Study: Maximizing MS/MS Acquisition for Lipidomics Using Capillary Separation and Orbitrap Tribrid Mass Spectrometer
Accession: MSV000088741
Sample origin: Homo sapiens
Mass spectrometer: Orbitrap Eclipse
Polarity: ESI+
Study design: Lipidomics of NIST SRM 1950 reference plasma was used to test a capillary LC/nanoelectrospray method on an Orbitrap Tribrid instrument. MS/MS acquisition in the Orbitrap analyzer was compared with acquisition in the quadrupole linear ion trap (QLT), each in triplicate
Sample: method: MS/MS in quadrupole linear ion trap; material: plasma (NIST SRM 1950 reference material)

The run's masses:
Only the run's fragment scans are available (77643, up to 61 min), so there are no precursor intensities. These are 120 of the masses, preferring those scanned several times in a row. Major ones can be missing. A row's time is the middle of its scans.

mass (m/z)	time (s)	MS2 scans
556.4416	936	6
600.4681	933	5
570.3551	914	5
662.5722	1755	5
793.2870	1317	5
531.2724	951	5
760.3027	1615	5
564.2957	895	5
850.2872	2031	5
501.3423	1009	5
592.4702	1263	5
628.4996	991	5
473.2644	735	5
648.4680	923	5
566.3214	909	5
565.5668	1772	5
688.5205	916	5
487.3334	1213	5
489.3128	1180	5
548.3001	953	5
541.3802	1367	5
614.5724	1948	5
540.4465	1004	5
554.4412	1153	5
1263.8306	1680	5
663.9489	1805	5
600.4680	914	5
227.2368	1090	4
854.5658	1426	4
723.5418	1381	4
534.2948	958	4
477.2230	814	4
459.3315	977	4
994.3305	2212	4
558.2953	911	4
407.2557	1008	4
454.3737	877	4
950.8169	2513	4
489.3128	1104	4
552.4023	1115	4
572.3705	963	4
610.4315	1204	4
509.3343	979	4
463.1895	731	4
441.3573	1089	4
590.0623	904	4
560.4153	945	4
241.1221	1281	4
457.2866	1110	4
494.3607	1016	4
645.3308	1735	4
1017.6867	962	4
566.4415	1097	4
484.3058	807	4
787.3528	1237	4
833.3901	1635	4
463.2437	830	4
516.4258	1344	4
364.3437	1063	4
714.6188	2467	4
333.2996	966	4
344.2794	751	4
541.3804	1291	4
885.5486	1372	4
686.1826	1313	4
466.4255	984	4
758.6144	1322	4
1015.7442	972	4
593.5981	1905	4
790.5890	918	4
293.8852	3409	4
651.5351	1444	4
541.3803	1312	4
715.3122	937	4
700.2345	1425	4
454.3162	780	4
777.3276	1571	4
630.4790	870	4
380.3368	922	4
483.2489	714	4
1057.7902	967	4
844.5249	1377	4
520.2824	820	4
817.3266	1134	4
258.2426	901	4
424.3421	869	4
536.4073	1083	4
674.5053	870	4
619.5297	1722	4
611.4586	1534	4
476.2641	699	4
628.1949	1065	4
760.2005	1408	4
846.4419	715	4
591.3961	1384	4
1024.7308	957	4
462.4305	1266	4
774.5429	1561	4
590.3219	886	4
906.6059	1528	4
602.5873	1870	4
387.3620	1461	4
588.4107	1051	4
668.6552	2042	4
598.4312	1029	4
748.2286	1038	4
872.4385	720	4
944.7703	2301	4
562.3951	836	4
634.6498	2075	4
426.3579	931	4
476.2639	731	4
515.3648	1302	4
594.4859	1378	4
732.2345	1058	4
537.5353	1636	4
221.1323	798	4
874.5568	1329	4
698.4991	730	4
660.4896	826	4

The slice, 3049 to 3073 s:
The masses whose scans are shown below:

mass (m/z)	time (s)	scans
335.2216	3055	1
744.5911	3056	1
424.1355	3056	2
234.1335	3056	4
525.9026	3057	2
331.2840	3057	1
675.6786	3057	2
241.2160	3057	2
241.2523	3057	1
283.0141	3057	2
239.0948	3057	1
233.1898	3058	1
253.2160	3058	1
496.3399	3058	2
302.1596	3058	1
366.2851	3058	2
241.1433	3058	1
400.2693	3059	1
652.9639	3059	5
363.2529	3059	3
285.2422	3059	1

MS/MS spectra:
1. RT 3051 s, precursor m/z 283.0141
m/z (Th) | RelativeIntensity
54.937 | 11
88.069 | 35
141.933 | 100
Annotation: Likely inorganic or metal-containing ion.

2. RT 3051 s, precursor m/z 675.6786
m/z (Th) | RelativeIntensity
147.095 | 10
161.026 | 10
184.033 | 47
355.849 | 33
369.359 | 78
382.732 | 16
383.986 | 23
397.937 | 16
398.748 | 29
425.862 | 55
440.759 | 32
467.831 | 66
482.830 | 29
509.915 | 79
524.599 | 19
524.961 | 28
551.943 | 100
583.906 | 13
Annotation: Likely inorganic or metal-containing ion.

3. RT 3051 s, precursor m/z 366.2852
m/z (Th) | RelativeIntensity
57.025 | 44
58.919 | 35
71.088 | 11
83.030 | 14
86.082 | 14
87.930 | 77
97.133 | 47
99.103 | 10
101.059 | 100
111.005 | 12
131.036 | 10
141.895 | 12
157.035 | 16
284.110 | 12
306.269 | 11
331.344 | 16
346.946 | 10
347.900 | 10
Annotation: No confident match or formula.

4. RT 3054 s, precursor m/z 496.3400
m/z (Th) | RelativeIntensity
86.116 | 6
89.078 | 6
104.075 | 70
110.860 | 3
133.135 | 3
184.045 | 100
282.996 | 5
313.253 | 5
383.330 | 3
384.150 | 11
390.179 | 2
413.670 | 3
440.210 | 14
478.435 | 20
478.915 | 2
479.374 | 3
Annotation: Formula candidates: C24H51NO7P+ 0.18.

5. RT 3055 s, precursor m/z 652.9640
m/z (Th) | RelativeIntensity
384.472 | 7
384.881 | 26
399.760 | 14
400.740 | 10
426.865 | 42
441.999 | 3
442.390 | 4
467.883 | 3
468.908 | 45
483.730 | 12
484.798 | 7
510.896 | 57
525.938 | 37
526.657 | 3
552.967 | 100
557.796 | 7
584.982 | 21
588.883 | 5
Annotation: Likely inorganic or metal-containing ion.

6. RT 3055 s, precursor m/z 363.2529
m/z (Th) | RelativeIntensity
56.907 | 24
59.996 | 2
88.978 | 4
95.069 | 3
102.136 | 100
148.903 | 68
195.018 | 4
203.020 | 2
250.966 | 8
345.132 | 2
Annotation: Ion formula probably C22H35O4+. A better scan would help confirm this. Much of the strong signal is not assigned to this ion.

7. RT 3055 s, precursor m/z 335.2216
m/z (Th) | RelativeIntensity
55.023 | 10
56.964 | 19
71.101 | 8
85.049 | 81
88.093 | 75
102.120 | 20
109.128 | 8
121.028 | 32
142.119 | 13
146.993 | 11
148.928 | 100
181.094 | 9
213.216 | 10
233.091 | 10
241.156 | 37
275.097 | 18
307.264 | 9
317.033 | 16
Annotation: Ion formula probably C20H31O4+.

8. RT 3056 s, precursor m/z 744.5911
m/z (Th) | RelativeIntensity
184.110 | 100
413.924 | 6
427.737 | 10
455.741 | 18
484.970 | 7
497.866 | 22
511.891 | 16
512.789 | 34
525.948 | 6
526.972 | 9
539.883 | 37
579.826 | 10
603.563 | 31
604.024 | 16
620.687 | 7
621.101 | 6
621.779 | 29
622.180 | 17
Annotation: Ion formula probably C42H83NO7P+. Much of the strong signal is not assigned to this ion.

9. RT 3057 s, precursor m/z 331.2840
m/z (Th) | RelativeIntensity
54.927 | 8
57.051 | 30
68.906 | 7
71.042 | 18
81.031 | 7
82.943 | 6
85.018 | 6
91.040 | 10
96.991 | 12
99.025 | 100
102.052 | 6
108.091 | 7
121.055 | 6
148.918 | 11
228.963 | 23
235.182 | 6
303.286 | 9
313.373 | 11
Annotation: No annotation.

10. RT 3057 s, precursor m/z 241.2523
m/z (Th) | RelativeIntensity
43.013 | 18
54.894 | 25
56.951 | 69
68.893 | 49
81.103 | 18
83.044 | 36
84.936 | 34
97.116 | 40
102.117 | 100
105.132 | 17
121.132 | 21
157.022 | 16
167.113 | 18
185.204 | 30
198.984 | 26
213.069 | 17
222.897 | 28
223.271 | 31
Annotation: Unassigned.

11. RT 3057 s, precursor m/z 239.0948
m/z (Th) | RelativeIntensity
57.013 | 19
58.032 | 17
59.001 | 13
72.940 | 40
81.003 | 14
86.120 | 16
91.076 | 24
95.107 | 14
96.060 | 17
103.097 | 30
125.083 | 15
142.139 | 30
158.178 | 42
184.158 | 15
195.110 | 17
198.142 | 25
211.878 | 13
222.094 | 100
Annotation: No annotation.

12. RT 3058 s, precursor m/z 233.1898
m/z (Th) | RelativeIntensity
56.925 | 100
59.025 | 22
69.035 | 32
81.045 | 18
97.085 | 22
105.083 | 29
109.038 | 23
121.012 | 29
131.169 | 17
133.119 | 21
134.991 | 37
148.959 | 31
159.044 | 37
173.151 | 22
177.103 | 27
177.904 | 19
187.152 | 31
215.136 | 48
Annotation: Unassigned.

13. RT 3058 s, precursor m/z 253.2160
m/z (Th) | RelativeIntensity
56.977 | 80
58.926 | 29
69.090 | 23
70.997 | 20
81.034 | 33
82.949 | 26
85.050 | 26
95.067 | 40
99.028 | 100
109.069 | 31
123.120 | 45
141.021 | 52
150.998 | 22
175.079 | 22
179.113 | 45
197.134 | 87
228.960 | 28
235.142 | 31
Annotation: Ion formula probably C16H29O2+. Much of the strong signal is not assigned to this ion.

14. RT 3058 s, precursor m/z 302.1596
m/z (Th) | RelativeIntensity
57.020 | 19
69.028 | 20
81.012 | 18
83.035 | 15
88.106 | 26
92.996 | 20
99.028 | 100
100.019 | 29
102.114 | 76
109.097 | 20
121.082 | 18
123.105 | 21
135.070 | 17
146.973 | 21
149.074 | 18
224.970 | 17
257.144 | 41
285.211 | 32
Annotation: Composition C14H24NO6+; not identified further. A better scan would help confirm this. Much of the strong signal is not assigned to this ion.

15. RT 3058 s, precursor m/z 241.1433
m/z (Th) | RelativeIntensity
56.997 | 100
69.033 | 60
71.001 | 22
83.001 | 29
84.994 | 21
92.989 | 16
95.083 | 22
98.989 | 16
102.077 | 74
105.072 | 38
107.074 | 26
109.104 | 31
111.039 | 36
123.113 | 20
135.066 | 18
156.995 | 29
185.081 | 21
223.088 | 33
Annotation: Ion formula probably C13H21O4+. Much of the strong signal is not assigned to this ion.

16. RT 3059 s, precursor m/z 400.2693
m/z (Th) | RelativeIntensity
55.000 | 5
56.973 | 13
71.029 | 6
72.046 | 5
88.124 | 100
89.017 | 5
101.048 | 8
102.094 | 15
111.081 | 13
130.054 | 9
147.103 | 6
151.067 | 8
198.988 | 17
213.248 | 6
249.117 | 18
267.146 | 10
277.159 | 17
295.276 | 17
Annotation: Ion formula probably C21H38NO6+. Much of the strong signal is not assigned to this ion.

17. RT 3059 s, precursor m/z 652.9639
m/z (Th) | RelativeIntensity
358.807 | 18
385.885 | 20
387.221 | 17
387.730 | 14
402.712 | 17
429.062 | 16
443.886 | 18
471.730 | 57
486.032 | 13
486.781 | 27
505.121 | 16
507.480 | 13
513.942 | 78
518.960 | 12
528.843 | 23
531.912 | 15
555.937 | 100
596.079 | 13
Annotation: Likely inorganic or metal-containing ion.

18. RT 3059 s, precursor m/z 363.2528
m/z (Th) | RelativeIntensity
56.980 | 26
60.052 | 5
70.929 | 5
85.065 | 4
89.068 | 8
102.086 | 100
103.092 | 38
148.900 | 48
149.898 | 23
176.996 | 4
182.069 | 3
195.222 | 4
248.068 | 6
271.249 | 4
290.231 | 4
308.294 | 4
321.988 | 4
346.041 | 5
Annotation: Ion formula probably C22H35O4+. Much of the strong signal is not assigned to this ion.

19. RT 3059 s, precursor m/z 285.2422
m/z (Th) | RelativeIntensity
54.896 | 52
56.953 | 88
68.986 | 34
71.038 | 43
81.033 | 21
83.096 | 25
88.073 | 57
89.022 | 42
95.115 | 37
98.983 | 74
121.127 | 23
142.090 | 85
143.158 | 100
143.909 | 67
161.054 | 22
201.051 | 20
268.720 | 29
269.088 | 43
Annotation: No annotation.

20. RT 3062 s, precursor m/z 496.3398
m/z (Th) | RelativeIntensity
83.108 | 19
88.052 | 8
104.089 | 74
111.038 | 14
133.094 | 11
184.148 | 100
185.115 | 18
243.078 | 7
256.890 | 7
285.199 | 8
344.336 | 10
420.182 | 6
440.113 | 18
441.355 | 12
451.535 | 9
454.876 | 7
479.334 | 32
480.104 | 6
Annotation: Ion formula probably C24H51NO7P+. Much of the strong signal is not assigned to this ion.

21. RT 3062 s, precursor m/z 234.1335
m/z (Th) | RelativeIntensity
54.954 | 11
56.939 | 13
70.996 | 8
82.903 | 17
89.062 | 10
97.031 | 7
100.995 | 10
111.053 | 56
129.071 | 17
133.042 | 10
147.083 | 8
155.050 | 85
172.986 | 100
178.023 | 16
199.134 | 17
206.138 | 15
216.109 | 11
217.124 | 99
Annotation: Ion formula probably C10H20NO5+. Much of the strong signal is not assigned to this ion.

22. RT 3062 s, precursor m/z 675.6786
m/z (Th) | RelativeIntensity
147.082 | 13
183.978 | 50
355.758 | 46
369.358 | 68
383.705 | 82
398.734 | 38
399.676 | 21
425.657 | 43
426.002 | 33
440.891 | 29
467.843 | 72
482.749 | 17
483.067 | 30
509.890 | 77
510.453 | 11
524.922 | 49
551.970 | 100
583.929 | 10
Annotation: Likely inorganic or metal-containing ion.

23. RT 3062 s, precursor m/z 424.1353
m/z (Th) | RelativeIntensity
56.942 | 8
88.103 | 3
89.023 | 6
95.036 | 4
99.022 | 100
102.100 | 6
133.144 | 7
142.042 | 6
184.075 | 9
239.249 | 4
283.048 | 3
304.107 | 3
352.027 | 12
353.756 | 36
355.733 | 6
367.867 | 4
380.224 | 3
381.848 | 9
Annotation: Unknown.

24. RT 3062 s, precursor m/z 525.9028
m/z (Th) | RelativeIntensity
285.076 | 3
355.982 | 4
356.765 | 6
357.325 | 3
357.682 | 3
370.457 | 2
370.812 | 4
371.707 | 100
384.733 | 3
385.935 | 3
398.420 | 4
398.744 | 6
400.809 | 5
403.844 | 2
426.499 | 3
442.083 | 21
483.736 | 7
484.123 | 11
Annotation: Likely inorganic or metal-containing ion.

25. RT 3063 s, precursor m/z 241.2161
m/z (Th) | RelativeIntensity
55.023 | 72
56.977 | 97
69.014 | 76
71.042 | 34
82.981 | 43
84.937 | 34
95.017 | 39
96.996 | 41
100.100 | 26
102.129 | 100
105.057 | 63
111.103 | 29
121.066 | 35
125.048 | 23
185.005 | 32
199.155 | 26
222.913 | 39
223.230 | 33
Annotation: Ion formula probably C15H29O2+. Much of the strong signal is not assigned to this ion.

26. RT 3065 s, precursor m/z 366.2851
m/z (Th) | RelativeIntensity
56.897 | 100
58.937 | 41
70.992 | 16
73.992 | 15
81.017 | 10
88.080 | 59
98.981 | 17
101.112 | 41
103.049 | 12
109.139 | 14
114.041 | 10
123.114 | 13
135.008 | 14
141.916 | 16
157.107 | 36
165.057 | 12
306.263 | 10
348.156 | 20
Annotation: Neutral losses: C2H4O2 to 306.263.

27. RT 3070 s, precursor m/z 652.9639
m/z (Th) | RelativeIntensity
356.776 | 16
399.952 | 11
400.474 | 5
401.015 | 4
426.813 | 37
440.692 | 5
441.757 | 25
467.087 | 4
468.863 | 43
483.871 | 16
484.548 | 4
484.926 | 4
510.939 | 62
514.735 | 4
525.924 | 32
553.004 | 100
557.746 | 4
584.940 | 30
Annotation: Likely inorganic or metal-containing ion.

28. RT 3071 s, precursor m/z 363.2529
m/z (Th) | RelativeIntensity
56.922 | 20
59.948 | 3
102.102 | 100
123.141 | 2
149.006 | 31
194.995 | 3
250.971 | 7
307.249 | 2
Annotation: Ion formula probably C22H35O4+. A better scan would help confirm this. Much of the strong signal is not assigned to this ion.

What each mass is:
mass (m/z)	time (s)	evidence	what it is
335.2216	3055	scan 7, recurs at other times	tentatively C20H31O4+ (perhaps background, or a peak's tail)
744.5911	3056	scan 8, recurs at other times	tentatively C42H83NO7P+ (the spectrum may be mixed) (perhaps background, or a peak's tail)
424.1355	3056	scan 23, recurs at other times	unknown (perhaps background, or a peak's tail)
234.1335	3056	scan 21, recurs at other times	tentatively C10H20NO5+ (the spectrum may be mixed) (perhaps background, or a peak's tail)
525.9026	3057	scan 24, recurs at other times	probably an inorganic or metal-containing ion (perhaps background, or a peak's tail)
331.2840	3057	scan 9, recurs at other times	unknown (perhaps background, or a peak's tail)
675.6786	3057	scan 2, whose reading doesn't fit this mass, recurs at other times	unknown (perhaps background, or a peak's tail)
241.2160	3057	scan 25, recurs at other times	tentatively C15H29O2+ (the spectrum may be mixed) (perhaps background, or a peak's tail)
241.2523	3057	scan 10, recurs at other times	unknown (perhaps background, or a peak's tail)
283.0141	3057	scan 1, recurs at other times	probably an inorganic or metal-containing ion (perhaps background, or a peak's tail)
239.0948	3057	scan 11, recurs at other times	unknown (perhaps background, or a peak's tail)
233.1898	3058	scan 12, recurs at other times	unknown (perhaps background, or a peak's tail)
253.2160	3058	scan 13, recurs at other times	tentatively C16H29O2+ (the spectrum may be mixed) (perhaps background, or a peak's tail)
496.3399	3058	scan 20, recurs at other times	tentatively C24H51NO7P+ (the spectrum may be mixed) (perhaps background, or a peak's tail)
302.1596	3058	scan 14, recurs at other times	probably C14H24NO6+ (the spectrum may be mixed) (perhaps background, or a peak's tail)
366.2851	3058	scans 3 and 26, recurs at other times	unknown (perhaps background, or a peak's tail)
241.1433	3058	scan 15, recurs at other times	tentatively C13H21O4+ (the spectrum may be mixed) (perhaps background, or a peak's tail)
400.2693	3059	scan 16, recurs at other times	tentatively C21H38NO6+ (the spectrum may be mixed) (perhaps background, or a peak's tail)
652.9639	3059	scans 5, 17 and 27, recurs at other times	probably an inorganic or metal-containing ion (perhaps background, or a peak's tail)
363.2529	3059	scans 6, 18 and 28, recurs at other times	tentatively C22H35O4+ (the spectrum may be mixed) (perhaps background, or a peak's tail)
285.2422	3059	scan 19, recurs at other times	unknown (perhaps background, or a peak's tail)